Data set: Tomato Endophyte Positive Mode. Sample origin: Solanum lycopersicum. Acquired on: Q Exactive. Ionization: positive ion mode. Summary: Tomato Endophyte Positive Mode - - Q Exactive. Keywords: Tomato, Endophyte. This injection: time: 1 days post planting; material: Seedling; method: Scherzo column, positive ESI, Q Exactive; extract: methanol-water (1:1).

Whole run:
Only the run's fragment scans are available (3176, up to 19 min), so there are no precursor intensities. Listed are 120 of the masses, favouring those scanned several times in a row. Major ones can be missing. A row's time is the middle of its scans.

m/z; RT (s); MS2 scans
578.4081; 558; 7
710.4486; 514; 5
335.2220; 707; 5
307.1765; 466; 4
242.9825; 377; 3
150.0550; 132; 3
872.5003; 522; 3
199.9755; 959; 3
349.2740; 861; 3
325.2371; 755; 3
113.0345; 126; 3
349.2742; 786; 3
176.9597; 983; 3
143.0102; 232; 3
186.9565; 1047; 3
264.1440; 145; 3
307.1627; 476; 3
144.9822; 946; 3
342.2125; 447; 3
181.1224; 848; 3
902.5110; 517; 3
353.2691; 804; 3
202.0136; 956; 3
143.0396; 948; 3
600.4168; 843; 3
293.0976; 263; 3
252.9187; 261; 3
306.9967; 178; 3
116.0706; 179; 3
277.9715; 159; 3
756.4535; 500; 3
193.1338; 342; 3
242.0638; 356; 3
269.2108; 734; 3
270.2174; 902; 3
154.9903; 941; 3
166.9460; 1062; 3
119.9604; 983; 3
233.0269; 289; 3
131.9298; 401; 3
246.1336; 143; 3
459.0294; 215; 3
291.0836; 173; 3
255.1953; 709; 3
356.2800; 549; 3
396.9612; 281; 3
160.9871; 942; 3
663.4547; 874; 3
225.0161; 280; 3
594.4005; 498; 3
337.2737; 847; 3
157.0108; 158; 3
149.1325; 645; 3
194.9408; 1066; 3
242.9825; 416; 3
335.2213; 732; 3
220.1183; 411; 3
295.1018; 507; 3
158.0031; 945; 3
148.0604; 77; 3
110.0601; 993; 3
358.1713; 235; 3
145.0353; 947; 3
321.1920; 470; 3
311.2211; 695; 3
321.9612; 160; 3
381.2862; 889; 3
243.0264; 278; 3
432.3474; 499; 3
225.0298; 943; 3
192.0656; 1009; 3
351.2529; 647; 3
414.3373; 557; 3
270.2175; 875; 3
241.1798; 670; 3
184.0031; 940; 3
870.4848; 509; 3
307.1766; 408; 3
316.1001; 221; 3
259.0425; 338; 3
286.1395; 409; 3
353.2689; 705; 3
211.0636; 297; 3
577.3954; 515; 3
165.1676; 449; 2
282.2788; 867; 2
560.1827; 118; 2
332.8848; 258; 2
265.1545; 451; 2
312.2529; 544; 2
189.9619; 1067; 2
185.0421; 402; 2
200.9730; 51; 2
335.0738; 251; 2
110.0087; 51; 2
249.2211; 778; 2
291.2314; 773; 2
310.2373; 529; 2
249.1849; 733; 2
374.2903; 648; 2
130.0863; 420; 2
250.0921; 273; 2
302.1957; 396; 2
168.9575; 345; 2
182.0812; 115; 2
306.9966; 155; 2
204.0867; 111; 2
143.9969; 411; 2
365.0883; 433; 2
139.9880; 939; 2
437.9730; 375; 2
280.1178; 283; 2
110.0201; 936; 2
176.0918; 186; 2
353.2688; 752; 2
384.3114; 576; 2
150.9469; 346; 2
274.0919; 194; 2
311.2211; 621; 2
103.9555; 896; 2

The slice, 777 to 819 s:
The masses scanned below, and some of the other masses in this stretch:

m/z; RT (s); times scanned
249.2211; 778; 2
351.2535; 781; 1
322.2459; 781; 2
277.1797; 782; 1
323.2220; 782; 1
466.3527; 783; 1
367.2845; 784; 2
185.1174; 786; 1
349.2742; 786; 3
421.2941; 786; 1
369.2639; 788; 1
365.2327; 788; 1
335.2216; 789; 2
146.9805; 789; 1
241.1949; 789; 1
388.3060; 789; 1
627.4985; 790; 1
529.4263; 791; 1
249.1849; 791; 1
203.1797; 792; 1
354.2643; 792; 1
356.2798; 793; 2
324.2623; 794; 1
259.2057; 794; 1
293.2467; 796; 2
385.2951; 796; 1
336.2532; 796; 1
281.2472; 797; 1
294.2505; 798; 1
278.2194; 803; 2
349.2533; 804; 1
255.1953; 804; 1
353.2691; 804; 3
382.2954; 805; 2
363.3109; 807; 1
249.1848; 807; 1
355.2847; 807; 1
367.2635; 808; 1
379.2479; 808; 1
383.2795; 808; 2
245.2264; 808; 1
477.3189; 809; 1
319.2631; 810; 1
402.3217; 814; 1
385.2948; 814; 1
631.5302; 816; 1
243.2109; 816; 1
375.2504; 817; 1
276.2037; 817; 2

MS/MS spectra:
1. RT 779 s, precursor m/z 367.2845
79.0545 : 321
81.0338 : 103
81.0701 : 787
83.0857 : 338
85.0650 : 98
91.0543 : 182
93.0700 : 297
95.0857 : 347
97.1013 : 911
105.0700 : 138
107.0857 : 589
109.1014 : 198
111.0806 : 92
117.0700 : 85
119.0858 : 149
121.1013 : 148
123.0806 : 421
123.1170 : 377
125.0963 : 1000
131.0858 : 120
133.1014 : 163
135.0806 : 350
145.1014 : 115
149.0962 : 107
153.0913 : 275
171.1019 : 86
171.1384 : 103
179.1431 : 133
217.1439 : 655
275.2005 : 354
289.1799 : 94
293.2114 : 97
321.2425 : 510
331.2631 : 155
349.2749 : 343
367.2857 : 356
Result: Ion formula C22H39O4+; adduct and structure open. Likely class: Fatty Acyls.
Annotated peaks:
79.0545 C6H7+
81.0338 C5H5O+
81.0701 C6H9+
83.0857 C6H11+
85.0650 C5H9O+
91.0543 C7H7+
93.0700 C7H9+
95.0857 C7H11+
97.1013 C7H13+
105.0700 C8H9+
107.0857 C8H11+
109.1014 C8H13+
111.0806 C7H11O+
117.0700 C9H9+
119.0858 C9H11+
121.1013 C9H13+
123.0806 C8H11O+
123.1170 C9H15+
125.0963 C8H13O+
131.0858 C10H11+
133.1014 C10H13+
135.0806 C9H11O+
145.1014 C11H13+
149.0962 C10H13O+
153.0913 C9H13O2+
171.1019 C9H15O3+ (C13H24O lost)
171.1384 C10H19O2+ (C12H20O2 lost)
179.1431 C12H19O+ (C10H20O3 lost)
217.1439 C11H21O4+ (C11H18 lost)
293.2114 C18H29O3+ (C4H10O lost)
321.2425 C20H33O3+ (C2H6O lost)
331.2631 C22H35O2+ (2 H2O lost)
349.2749 C22H37O3+ (H2O lost)
367.2857 precursor

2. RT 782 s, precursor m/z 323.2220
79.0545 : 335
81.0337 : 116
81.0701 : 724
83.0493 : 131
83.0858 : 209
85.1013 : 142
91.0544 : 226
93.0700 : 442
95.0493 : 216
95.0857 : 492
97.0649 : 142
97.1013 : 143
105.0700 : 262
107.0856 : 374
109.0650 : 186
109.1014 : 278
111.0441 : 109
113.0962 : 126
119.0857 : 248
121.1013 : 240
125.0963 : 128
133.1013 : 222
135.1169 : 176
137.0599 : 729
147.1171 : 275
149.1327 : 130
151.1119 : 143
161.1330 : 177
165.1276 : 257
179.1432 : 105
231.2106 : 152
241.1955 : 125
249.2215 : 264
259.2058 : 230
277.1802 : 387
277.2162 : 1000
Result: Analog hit: FA 18:3;O | [M+H]+ | delta +27.9949 | +CO. Ion C19H31O4+, neutral C19H30O4. Treat the relationship as a lead only.
Annotated peaks:
79.0545 C6H7+
81.0337 C5H5O+
81.0701 C6H9+
83.0493 C5H7O+
83.0858 C6H11+
85.1013 C6H13+
91.0544 C7H7+
93.0700 C7H9+
95.0493 C6H7O+
95.0857 C7H11+
97.0649 C6H9O+
97.1013 C7H13+
105.0700 C8H9+
107.0856 C8H11+
109.0650 C7H9O+
109.1014 C8H13+
111.0441 C6H7O2+
113.0962 C7H13O+
119.0857 C9H11+
121.1013 C9H13+
125.0963 C8H13O+ (C11H18O3 lost)
133.1013 C10H13+ (C9H18O4 lost)
135.1169 C10H15+ (C9H16O4 lost)
137.0599 C8H9O2+ (C11H22O2 lost)
147.1171 C11H15+ (C8H16O4 lost)
149.1327 C11H17+ (C8H14O4 lost)
151.1119 C10H15O+ (C9H16O3 lost)
161.1330 C12H17+ (C7H14O4 lost)
165.1276 C11H17O+ (C8H14O3 lost)
179.1432 C12H19O+ (C7H12O3 lost)
249.2215 C17H29O+ (C2H2O3 lost)
259.2058 C18H27O+ (CH2O2 + H2O lost)
277.2162 C18H29O2+ (CH2O2 lost)

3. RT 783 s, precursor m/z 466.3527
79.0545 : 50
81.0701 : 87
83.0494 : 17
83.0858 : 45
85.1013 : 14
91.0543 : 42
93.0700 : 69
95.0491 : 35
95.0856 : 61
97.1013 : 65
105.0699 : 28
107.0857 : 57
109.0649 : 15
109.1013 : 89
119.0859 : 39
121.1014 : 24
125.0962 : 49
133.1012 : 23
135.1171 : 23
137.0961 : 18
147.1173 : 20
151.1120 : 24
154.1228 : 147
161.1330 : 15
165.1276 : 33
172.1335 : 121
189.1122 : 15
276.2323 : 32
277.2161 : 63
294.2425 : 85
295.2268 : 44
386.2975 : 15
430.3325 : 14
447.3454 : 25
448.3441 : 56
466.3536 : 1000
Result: Ion formula probably C27H48NO5+.
Annotated peaks:
79.0545 C6H7+
81.0701 C6H9+
83.0494 C5H7O+
83.0858 C6H11+
85.1013 C6H13+
91.0543 C7H7+
93.0700 C7H9+
95.0491 C6H7O+
95.0856 C7H11+
97.1013 C7H13+
105.0699 C8H9+
107.0857 C8H11+
109.0649 C7H9O+
109.1013 C8H13+
119.0859 C9H11+
121.1014 C9H13+
125.0962 C8H13O+
133.1012 C10H13+
135.1171 C10H15+
137.0961 C9H13O+
147.1173 C11H15+
151.1120 C10H15O+
154.1228 C9H16NO+
161.1330 C12H17+
165.1276 C11H17O+
172.1335 C9H18NO2+
189.1122 C9H17O4+
276.2323 C18H30NO+ (C9H18O4 lost)
277.2161 C18H29O2+ (C9H19NO3 lost)
294.2425 C18H32NO2+ (C9H16O3 lost)
295.2268 C18H31O3+ (C9H17NO2 lost)
430.3325 C27H44NO3+ (2 H2O lost)
448.3441 C27H46NO4+ (H2O lost)
466.3536 precursor

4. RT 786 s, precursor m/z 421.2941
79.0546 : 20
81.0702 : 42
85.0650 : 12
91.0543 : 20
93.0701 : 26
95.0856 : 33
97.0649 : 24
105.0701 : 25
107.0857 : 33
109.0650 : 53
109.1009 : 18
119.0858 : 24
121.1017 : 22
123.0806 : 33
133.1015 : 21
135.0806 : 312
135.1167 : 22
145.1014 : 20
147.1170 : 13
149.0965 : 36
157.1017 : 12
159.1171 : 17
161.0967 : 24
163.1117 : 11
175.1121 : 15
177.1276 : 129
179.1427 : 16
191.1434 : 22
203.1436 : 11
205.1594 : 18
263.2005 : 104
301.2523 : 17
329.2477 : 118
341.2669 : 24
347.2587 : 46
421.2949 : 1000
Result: Ion formula C25H41O5+; adduct and structure open.
Annotated peaks:
79.0546 C6H7+
81.0702 C6H9+
91.0543 C7H7+
93.0701 C7H9+
95.0856 C7H11+
97.0649 C6H9O+
105.0701 C8H9+
107.0857 C8H11+
109.0650 C7H9O+
109.1009 C8H13+
119.0858 C9H11+
121.1017 C9H13+
123.0806 C8H11O+
133.1015 C10H13+
135.0806 C9H11O+
135.1167 C10H15+
145.1014 C11H13+
147.1170 C11H15+
149.0965 C10H13O+
159.1171 C12H15+
161.0967 C11H13O+
175.1121 C12H15O+
177.1276 C12H17O+
179.1427 C12H19O+
191.1434 C13H19O+
205.1594 C14H21O+
263.2005 C17H27O2+ (C8H14O3 lost)
301.2523 C21H33O+ (C4H8O4 lost)
329.2477 C22H33O2+ (C3H8O3 lost)
347.2587 C22H35O3+ (C3H6O2 lost)
421.2949 precursor

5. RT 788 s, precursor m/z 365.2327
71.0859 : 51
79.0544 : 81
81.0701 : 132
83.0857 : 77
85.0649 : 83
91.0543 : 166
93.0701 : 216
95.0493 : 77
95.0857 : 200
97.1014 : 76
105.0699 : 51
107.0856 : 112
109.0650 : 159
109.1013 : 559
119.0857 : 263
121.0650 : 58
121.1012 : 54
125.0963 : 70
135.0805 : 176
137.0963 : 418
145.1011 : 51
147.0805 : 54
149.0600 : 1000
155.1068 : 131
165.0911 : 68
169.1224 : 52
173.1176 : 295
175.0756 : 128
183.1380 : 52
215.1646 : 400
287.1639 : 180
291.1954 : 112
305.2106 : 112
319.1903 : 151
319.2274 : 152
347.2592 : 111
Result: Ion formula C21H33O5+; adduct and structure open.
Annotated peaks:
71.0859 C5H11+
79.0544 C6H7+
81.0701 C6H9+
83.0857 C6H11+
85.0649 C5H9O+
91.0543 C7H7+
93.0701 C7H9+
95.0493 C6H7O+
95.0857 C7H11+
97.1014 C7H13+
105.0699 C8H9+
107.0856 C8H11+
109.0650 C7H9O+
109.1013 C8H13+
119.0857 C9H11+
121.0650 C8H9O+
121.1012 C9H13+
125.0963 C8H13O+
135.0805 C9H11O+
137.0963 C9H13O+
145.1011 C11H13+
147.0805 C10H11O+
149.0600 C9H9O2+
155.1068 C9H15O2+
165.0911 C10H13O2+
169.1224 C10H17O2+ (C11H16O3 lost)
173.1176 C9H17O3+ (C12H16O2 lost)
175.0756 C11H11O2+ (C10H22O3 lost)
183.1380 C11H19O2+ (C10H14O3 lost)
215.1646 C12H23O3+ (C9H10O2 lost)
287.1639 C18H23O3+
291.1954 C18H27O3+ (C3H6O2 lost)
305.2106 C19H29O3+ (C2H4O2 lost)
319.1903 C19H27O4+ (C2H6O lost)
319.2274 C20H31O3+ (CH2O2 lost)

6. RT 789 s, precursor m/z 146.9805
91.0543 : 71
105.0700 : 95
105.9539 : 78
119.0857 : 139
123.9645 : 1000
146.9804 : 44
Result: No annotation.

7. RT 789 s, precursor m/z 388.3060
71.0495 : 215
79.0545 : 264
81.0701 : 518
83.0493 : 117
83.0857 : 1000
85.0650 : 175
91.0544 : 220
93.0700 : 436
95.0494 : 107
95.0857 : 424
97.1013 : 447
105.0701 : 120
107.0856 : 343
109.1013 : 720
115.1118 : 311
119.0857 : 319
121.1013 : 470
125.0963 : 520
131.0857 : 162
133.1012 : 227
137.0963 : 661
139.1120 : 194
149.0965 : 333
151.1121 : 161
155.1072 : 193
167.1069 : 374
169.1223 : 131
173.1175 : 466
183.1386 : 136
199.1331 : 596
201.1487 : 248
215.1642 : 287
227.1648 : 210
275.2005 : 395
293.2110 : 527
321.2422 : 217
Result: C21H42NO5+; most likely C21H38O5 as [M+NH4]+. No structure assigned.
Annotated peaks:
71.0495 C4H7O+
79.0545 C6H7+
81.0701 C6H9+
83.0493 C5H7O+
83.0857 C6H11+
85.0650 C5H9O+
91.0544 C7H7+
93.0700 C7H9+
95.0494 C6H7O+
95.0857 C7H11+
97.1013 C7H13+
105.0701 C8H9+
107.0856 C8H11+
109.1013 C8H13+
115.1118 C7H15O+
119.0857 C9H11+
121.1013 C9H13+
125.0963 C8H13O+
131.0857 C10H11+
133.1012 C10H13+
137.0963 C9H13O+
139.1120 C9H15O+
149.0965 C10H13O+
151.1121 C10H15O+
155.1072 C9H15O2+
167.1069 C10H15O2+
169.1223 C10H17O2+
173.1175 C9H17O3+
183.1386 C11H19O2+
199.1331 C11H19O3+ (C10H23NO2 lost)
201.1487 C11H21O3+ (C10H21NO2 lost)
215.1642 C12H23O3+ (C9H19NO2 lost)
227.1648 C13H23O3+ (C8H19NO2 lost)
275.2005 C18H27O2+
293.2110 C18H29O3+
321.2422 C20H33O3+

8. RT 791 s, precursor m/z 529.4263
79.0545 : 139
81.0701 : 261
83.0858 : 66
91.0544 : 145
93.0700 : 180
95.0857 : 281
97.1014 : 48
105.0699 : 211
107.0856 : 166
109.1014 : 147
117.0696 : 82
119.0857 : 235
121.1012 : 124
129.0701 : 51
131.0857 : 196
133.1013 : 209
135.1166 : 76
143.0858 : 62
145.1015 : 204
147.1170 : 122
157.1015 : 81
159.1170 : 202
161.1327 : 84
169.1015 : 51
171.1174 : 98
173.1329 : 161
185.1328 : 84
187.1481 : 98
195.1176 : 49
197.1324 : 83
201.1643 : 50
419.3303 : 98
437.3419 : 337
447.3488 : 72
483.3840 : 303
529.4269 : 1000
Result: Ion formula C34H57O4+; adduct and structure open.
Annotated peaks:
79.0545 C6H7+
81.0701 C6H9+
83.0858 C6H11+
91.0544 C7H7+
93.0700 C7H9+
95.0857 C7H11+
97.1014 C7H13+
105.0699 C8H9+
107.0856 C8H11+
109.1014 C8H13+
117.0696 C9H9+
119.0857 C9H11+
121.1012 C9H13+
129.0701 C10H9+
131.0857 C10H11+
133.1013 C10H13+
135.1166 C10H15+
143.0858 C11H11+
145.1015 C11H13+
147.1170 C11H15+
157.1015 C12H13+
159.1170 C12H15+
161.1327 C12H17+
169.1015 C13H13+
171.1174 C13H15+
173.1329 C13H17+
185.1328 C14H17+
187.1481 C14H19+
195.1176 C15H15+
197.1324 C15H17+
201.1643 C15H21+
447.3488 C28H47O4+ (C6H10 lost)
483.3840 C32H51O3+ (C2H6O lost)
529.4269 precursor

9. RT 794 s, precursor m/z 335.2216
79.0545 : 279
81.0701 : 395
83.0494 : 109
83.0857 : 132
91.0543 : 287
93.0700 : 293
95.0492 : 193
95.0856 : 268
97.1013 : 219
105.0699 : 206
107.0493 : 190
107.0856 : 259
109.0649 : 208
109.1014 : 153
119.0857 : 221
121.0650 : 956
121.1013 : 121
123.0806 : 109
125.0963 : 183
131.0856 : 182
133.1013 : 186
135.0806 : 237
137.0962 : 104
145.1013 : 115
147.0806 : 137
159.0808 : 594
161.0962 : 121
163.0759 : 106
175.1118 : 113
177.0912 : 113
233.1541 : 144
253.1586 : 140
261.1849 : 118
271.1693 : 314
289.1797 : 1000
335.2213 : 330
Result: Ion formula C20H31O4+; adduct and structure open.
Annotated peaks:
79.0545 C6H7+
81.0701 C6H9+
83.0494 C5H7O+
83.0857 C6H11+
91.0543 C7H7+
93.0700 C7H9+
95.0492 C6H7O+
95.0856 C7H11+
97.1013 C7H13+
105.0699 C8H9+
107.0493 C7H7O+
107.0856 C8H11+
109.0649 C7H9O+
109.1014 C8H13+
119.0857 C9H11+
121.0650 C8H9O+
121.1013 C9H13+
123.0806 C8H11O+
125.0963 C8H13O+
131.0856 C10H11+
133.1013 C10H13+
135.0806 C9H11O+
137.0962 C9H13O+ (C11H18O3 lost)
145.1013 C11H13+ (C9H18O4 lost)
147.0806 C10H11O+ (C10H20O3 lost)
159.0808 C11H11O+ (C9H20O3 lost)
161.0962 C11H13O+ (C9H18O3 lost)
163.0759 C10H11O2+ (C10H20O2 lost)
175.1118 C12H15O+ (C8H16O3 lost)
177.0912 C11H13O2+ (C9H18O2 lost)
233.1541 C15H21O2+ (C5H10O2 lost)
253.1586 C18H21O+
261.1849 C17H25O2+ (C3H6O2 lost)
271.1693 C18H23O2+
289.1797 C18H25O3+ (C2H6O lost)
335.2213 precursor

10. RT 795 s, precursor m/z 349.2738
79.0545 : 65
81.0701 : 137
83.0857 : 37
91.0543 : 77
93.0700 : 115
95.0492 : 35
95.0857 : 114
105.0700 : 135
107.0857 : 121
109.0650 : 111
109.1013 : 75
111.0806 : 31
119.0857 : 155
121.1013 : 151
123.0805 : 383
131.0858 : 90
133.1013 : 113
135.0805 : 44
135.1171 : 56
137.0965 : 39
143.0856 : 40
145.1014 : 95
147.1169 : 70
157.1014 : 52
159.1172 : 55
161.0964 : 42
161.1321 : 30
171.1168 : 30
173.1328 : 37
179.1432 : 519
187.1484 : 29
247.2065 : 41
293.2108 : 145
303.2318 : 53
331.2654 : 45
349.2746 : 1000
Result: Level 3: related to FA 18:4 ethyl ester, with +C2H4O (+44.0262 Da). So [M+H]+ of C22H36O3. Treat the relationship as a lead only.
Annotated peaks:
79.0545 C6H7+
81.0701 C6H9+
83.0857 C6H11+
91.0543 C7H7+
93.0700 C7H9+
95.0857 C7H11+
105.0700 C8H9+
107.0857 C8H11+
109.1013 C8H13+
111.0806 C7H11O+
119.0857 C9H11+
121.1013 C9H13+
123.0805 C8H11O+
131.0858 C10H11+
133.1013 C10H13+
135.0805 C9H11O+
135.1171 C10H15+
137.0965 C9H13O+
145.1014 C11H13+
147.1169 C11H15+
157.1014 C12H13+
159.1172 C12H15+ (C10H22O3 lost)
161.0964 C11H13O+ (C11H24O2 lost)
161.1321 C12H17+ (C10H20O3 lost)
171.1168 C13H15+
173.1328 C13H17+ (C9H20O3 lost)
179.1432 C12H19O+ (C10H18O2 lost)
303.2318 C20H31O2+ (C2H6O lost)
349.2746 precursor

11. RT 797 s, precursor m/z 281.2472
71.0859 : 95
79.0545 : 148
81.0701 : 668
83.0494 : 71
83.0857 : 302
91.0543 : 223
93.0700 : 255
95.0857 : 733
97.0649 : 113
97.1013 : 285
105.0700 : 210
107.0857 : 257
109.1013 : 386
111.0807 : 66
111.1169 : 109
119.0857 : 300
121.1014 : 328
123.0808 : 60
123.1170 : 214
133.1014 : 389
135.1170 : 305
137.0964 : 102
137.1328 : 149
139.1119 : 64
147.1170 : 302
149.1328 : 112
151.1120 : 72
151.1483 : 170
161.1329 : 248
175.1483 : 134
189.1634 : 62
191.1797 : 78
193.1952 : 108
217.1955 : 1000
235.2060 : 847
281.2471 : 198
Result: Tentatively the lipid FA 16:2 ethyl ester (C18H32O2, [M+H]+).
Annotated peaks:
71.0859 C5H11+
79.0545 C6H7+
81.0701 C6H9+
83.0494 C5H7O+ (C13H26O lost)
83.0857 C6H11+ (C12H22O2 lost)
91.0543 C7H7+
93.0700 C7H9+ (C11H24O2 lost)
95.0857 C7H11+ (C11H22O2 lost)
97.0649 C6H9O+ (C12H24O lost)
97.1013 C7H13+ (C11H20O2 lost)
105.0700 C8H9+
107.0857 C8H11+ (C10H22O2 lost)
109.1013 C8H13+ (C10H20O2 lost)
111.0807 C7H11O+ (C11H22O lost)
111.1169 C8H15+ (C10H18O2 lost)
119.0857 C9H11+
121.1014 C9H13+ (C9H20O2 lost)
123.0808 C8H11O+ (C10H22O lost)
123.1170 C9H15+ (C9H18O2 lost)
133.1014 C10H13+
135.1170 C10H15+ (C8H18O2 lost)
137.0964 C9H13O+ (C9H20O lost)
137.1328 C10H17+ (C8H16O2 lost)
139.1119 C9H15O+ (C9H18O lost)
147.1170 C11H15+
149.1328 C11H17+ (C7H16O2 lost)
151.1120 C10H15O+ (C8H18O lost)
151.1483 C11H19+ (C7H14O2 lost)
191.1797 C14H23+ (C4H10O2 lost)
193.1952 C14H25+ (C4H8O2 lost)
217.1955 C16H25+
235.2060 C16H27O+ (C2H6O lost)
281.2471 precursor

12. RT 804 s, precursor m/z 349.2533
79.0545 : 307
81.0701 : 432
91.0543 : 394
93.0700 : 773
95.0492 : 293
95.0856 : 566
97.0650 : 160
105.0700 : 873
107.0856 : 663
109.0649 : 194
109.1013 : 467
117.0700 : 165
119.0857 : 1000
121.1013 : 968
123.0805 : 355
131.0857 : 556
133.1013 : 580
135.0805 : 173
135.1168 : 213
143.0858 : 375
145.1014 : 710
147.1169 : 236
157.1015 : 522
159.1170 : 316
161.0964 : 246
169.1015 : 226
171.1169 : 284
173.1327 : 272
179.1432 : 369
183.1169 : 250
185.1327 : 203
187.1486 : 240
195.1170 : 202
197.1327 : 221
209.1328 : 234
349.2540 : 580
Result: Ion formula C25H33O+; adduct and structure open.
Annotated peaks:
79.0545 C6H7+
81.0701 C6H9+
91.0543 C7H7+
93.0700 C7H9+
95.0492 C6H7O+
95.0856 C7H11+
97.0650 C6H9O+
105.0700 C8H9+
107.0856 C8H11+
109.0649 C7H9O+
109.1013 C8H13+
117.0700 C9H9+
119.0857 C9H11+
121.1013 C9H13+
123.0805 C8H11O+
131.0857 C10H11+
133.1013 C10H13+
135.0805 C9H11O+
135.1168 C10H15+
143.0858 C11H11+
145.1014 C11H13+
147.1169 C11H15+
157.1015 C12H13+ (C13H20O lost)
159.1170 C12H15+ (C13H18O lost)
161.0964 C11H13O+ (C14H20 lost)
169.1015 C13H13+ (C12H20O lost)
171.1169 C13H15+ (C12H18O lost)
173.1327 C13H17+ (C12H16O lost)
179.1432 C12H19O+ (C13H14 lost)
183.1169 C14H15+ (C11H18O lost)
185.1327 C14H17+ (C11H16O lost)
187.1486 C14H19+ (C11H14O lost)
195.1170 C15H15+ (C10H18O lost)
197.1327 C15H17+ (C10H16O lost)
209.1328 C16H17+ (C9H16O lost)
349.2540 precursor
Chance of each structure:
CC(C=O)=CC=CC=C(C)C=CC=C(C)C=CC1C(C)=CC(O)CC1(C)C as [M+H-H2O]+: 9%
CC(C=O)=CC=CC=C(C)C=CC=C(C)C=CC1C(C)=CC=CC1(C)C as [M+H]+ (in silico): 4%
CC(C)=CC=CC(C)=CC=CC(C)=CC=CC=C(C)C=CC=C(C)C=O as [M+H]+ (in silico): 3%
none of these: 84%

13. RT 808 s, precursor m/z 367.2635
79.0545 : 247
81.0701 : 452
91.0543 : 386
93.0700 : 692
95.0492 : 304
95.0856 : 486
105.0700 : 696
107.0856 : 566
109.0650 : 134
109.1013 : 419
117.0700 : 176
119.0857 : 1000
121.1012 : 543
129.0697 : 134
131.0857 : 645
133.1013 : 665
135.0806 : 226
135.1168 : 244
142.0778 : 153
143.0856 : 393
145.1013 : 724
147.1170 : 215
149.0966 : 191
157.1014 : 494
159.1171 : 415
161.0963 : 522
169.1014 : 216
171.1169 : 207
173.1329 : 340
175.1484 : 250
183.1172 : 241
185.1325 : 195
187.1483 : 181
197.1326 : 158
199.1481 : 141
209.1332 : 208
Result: Ion formula C25H35O2+; adduct and structure open. Likely class: Prenol lipids.
Annotated peaks:
79.0545 C6H7+
81.0701 C6H9+
91.0543 C7H7+
93.0700 C7H9+
95.0492 C6H7O+
95.0856 C7H11+
105.0700 C8H9+
107.0856 C8H11+
109.0650 C7H9O+
109.1013 C8H13+
117.0700 C9H9+
119.0857 C9H11+
121.1012 C9H13+
129.0697 C10H9+
131.0857 C10H11+
133.1013 C10H13+
135.0806 C9H11O+
135.1168 C10H15+
142.0778 C11H10+•
143.0856 C11H11+
145.1013 C11H13+
147.1170 C11H15+
149.0966 C10H13O+
157.1014 C12H13+
159.1171 C12H15+
161.0963 C11H13O+
169.1014 C13H13+ (C12H22O2 lost)
171.1169 C13H15+ (C12H20O2 lost)
173.1329 C13H17+ (C12H18O2 lost)
175.1484 C13H19+ (C12H16O2 lost)
183.1172 C14H15+ (C11H20O2 lost)
185.1325 C14H17+ (C11H18O2 lost)
187.1483 C14H19+ (C11H16O2 lost)
197.1326 C15H17+ (C10H18O2 lost)
199.1481 C15H19+ (C10H16O2 lost)
209.1332 C16H17+ (C9H18O2 lost)
Chance of each structure:
CC(C=O)=CC=CC=C(C)C=CC=C(C)C=CC1C(C)=CC(O)CC1(C)C as [M+H]+: 19%
CC(C=O)=CC=CC=C(C)C=CC=C(C)C=CC1(O)C(C)(C)CCCC1(C)O as [M+H-H2O]+: 8%
none of these: 73%

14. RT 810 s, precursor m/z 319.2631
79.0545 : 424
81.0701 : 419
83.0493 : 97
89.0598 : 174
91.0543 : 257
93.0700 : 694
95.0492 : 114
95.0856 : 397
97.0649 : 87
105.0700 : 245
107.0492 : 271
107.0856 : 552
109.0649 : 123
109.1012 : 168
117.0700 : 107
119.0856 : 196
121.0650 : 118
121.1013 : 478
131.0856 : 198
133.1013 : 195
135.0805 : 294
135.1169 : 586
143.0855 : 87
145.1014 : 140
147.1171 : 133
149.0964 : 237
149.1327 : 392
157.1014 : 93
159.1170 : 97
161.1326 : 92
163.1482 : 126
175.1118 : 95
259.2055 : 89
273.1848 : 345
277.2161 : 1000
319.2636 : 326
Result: Ion formula C21H35O2+; adduct and structure open.
Annotated peaks:
79.0545 C6H7+
81.0701 C6H9+
83.0493 C5H7O+
91.0543 C7H7+
93.0700 C7H9+
95.0492 C6H7O+
95.0856 C7H11+
97.0649 C6H9O+
105.0700 C8H9+
107.0492 C7H7O+
107.0856 C8H11+
109.0649 C7H9O+
109.1012 C8H13+
117.0700 C9H9+
119.0856 C9H11+
121.0650 C8H9O+ (C13H26O lost)
121.1013 C9H13+ (C12H22O2 lost)
131.0856 C10H11+ (C11H24O2 lost)
133.1013 C10H13+ (C11H22O2 lost)
135.0805 C9H11O+ (C12H24O lost)
135.1169 C10H15+ (C11H20O2 lost)
143.0855 C11H11+
145.1014 C11H13+ (C10H22O2 lost)
147.1171 C11H15+ (C10H20O2 lost)
149.0964 C10H13O+ (C11H22O lost)
149.1327 C11H17+ (C10H18O2 lost)
157.1014 C12H13+
159.1170 C12H15+ (C9H20O2 lost)
161.1326 C12H17+ (C9H18O2 lost)
163.1482 C12H19+ (C9H16O2 lost)
175.1118 C12H15O+ (C9H20O lost)
259.2055 C18H27O+ (C3H8O lost)
277.2161 C18H29O2+ (C3H6 lost)
319.2636 precursor

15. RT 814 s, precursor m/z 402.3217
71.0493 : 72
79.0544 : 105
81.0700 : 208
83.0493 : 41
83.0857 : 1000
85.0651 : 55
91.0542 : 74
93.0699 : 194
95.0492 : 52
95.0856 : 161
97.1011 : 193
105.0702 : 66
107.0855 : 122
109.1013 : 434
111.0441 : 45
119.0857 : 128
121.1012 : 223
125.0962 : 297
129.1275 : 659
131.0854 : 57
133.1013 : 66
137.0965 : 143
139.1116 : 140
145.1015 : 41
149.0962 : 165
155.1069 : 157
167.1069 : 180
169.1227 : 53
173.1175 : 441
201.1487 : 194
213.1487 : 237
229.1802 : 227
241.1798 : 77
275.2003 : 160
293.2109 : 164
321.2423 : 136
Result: C22H44NO5+; most likely C22H40O5 as [M+NH4]+. No structure assigned.
Annotated peaks:
71.0493 C4H7O+
79.0544 C6H7+
81.0700 C6H9+
83.0493 C5H7O+
83.0857 C6H11+
85.0651 C5H9O+
91.0542 C7H7+
93.0699 C7H9+
95.0492 C6H7O+
95.0856 C7H11+
97.1011 C7H13+
105.0702 C8H9+
107.0855 C8H11+
109.1013 C8H13+
111.0441 C6H7O2+
119.0857 C9H11+
121.1012 C9H13+
125.0962 C8H13O+
129.1275 C8H17O+
131.0854 C10H11+
133.1013 C10H13+
137.0965 C9H13O+
139.1116 C9H15O+
145.1015 C11H13+
149.0962 C10H13O+
155.1069 C9H15O2+
167.1069 C10H15O2+
169.1227 C10H17O2+
173.1175 C9H17O3+
201.1487 C11H21O3+
213.1487 C12H21O3+ (C10H23NO2 lost)
229.1802 C13H25O3+ (C9H19NO2 lost)
241.1798 C14H25O3+ (C8H19NO2 lost)
321.2423 C20H33O3+

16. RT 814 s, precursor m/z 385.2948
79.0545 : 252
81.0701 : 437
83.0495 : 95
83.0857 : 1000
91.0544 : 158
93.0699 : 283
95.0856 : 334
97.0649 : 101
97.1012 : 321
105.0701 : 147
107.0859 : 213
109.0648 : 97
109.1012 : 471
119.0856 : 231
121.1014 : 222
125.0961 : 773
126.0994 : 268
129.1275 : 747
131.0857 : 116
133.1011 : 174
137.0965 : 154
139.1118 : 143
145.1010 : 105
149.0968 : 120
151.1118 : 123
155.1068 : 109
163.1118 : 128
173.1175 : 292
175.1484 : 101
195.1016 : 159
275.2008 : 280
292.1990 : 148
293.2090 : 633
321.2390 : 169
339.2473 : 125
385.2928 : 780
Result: Comes out with scan 15, and the two masses fit one molecule, C22H40O5, as [M+NH4]+ there and [M+H]+ here. Without that clue: Fragments with one fitting formula: 173.1175 C9H17O3+, 163.1118 C11H15O+, 155.1068 C9H15O2+, 151.1118 C10H15O+, 149.0968 C10H13O+, 145.1010 C11H13+, 139.1118 C9H15O+, 137.0965 C9H13O+, 133.1011 C10H13+, 131.0857 C10H11+, 129.1275 C8H17O+, 125.0961 C8H13O+, 121.1014 C9H13+, 119.0856 C9H11+, 109.1012 C8H13+, 109.0648 C7H9O+, 107.0859 C8H11+, 105.0701 C8H9+, 97.1012 C7H13+, 97.0649 C6H9O+, 95.0856 C7H11+, 93.0699 C7H9+, 91.0544 C7H7+, 83.0857 C6H11+, 83.0495 C5H7O+, 81.0701 C6H9+, 79.0545 C6H7+. Ranked ion formulas (unconfirmed): C22H41O5+ 0.47. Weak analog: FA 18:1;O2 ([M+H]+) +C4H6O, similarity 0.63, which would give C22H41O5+.

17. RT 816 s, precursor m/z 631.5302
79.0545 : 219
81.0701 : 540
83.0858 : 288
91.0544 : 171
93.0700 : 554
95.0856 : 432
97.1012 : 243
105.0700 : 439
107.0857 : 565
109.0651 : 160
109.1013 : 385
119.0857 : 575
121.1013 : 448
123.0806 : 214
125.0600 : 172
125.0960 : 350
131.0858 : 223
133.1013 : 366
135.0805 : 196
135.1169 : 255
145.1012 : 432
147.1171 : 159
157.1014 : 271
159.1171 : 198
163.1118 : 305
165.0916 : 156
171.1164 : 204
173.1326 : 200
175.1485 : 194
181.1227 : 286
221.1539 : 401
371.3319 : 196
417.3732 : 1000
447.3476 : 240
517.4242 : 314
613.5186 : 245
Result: Ion formula probably C40H71O5+.
Annotated peaks:
79.0545 C6H7+
81.0701 C6H9+
83.0858 C6H11+
91.0544 C7H7+
93.0700 C7H9+
95.0856 C7H11+
97.1012 C7H13+
105.0700 C8H9+
107.0857 C8H11+
109.0651 C7H9O+
109.1013 C8H13+
119.0857 C9H11+
121.1013 C9H13+
123.0806 C8H11O+
125.0600 C7H9O2+
125.0960 C8H13O+
131.0858 C10H11+
133.1013 C10H13+
135.0805 C9H11O+
135.1169 C10H15+
145.1012 C11H13+
147.1171 C11H15+
157.1014 C12H13+
159.1171 C12H15+
163.1118 C11H15O+
165.0916 C10H13O2+
171.1164 C13H15+
173.1326 C13H17+
175.1485 C13H19+
181.1227 C11H17O2+
221.1539 C14H21O2+
371.3319 C26H43O+
417.3732 C28H49O2+
447.3476 C28H47O4+ (C12H24O lost)
517.4242 C33H57O4+ (C7H14O lost)
613.5186 C40H69O4+ (H2O lost)
Chance of each structure for C40H70O5 [M+H]+:
CC(C=CCC(C)CCCCC(C)CCCC(C=CC12OC1(C)CC(O)CC2(C)C)CO)C=CC1C(C)(C)CC(O)CC1(C)O: 40%
none of these: 60%

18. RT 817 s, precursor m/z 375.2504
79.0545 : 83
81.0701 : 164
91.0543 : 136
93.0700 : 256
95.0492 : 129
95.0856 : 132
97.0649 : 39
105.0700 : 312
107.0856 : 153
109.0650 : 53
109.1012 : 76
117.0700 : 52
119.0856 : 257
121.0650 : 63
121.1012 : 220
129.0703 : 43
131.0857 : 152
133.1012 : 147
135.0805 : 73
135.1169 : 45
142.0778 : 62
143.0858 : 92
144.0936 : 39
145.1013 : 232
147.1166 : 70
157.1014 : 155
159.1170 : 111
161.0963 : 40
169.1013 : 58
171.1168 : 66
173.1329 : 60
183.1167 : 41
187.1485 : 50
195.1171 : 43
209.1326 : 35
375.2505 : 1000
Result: C21H36NaO4+; most likely C21H36O4 as [M+Na]+. No structure assigned.
Annotated peaks:
79.0545 C6H7+
81.0701 C6H9+
91.0543 C7H7+
93.0700 C7H9+
95.0492 C6H7O+
95.0856 C7H11+
97.0649 C6H9O+
105.0700 C8H9+
107.0856 C8H11+
109.0650 C7H9O+
109.1012 C8H13+
117.0700 C9H9+
119.0856 C9H11+
121.0650 C8H9O+
121.1012 C9H13+
129.0703 C10H9+
131.0857 C10H11+
133.1012 C10H13+
135.0805 C9H11O+
135.1169 C10H15+
142.0778 C11H10+•
143.0858 C11H11+
144.0936 C11H12+•
145.1013 C11H13+
147.1166 C11H15+
157.1014 C12H13+
159.1170 C12H15+
161.0963 C11H13O+
169.1013 C13H13+
171.1168 C13H15+
173.1329 C13H17+
183.1167 C14H15+
187.1485 C14H19+
195.1171 C15H15+
375.2505 precursor

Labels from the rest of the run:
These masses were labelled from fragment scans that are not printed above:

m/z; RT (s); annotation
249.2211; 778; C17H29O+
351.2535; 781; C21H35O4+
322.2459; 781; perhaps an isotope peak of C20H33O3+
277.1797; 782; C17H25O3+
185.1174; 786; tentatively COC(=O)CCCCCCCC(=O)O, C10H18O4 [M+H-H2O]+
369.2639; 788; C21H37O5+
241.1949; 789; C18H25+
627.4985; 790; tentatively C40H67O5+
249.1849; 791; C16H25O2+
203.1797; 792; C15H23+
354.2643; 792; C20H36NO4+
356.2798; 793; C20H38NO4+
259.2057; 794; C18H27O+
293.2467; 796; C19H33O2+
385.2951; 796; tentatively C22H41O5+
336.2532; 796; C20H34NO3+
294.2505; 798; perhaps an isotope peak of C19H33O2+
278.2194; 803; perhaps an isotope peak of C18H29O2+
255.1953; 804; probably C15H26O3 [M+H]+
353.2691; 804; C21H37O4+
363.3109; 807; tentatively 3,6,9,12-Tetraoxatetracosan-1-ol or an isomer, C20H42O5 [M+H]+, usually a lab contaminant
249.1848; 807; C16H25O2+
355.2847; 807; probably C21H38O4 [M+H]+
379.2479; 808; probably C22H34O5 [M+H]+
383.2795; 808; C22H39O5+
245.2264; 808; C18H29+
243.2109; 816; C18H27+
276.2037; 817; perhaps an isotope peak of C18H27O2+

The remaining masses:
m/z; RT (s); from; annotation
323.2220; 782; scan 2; probably C19H30O4 [M+H]+
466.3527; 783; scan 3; tentatively C27H48NO5+
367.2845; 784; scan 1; C22H39O4+
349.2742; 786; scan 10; probably C22H36O3 [M+H]+
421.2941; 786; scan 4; C25H41O5+
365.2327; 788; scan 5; C21H33O5+
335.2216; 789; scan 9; C20H31O4+
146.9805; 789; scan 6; unknown
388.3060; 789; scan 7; probably C21H38O5 [M+NH4]+
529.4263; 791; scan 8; C34H57O4+
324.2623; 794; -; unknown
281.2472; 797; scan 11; tentatively FA 16:2 ethyl ester, C18H32O2 [M+H]+
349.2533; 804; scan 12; C25H33O+
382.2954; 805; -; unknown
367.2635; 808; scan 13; C25H35O2+
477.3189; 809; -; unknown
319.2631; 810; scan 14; C21H35O2+
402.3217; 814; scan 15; probably C22H40O5 [M+NH4]+
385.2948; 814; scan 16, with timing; probably [M+H]+ of the molecule that gives 402.3217 (C22H40O5)
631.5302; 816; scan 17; tentatively C40H71O5+
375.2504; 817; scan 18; probably C21H36O4 [M+Na]+

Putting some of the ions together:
- At 814 s, 2 masses probably come from one molecule, C22H40O5: 402.3217 [M+NH4]+ and 385.2948 [M+H]+.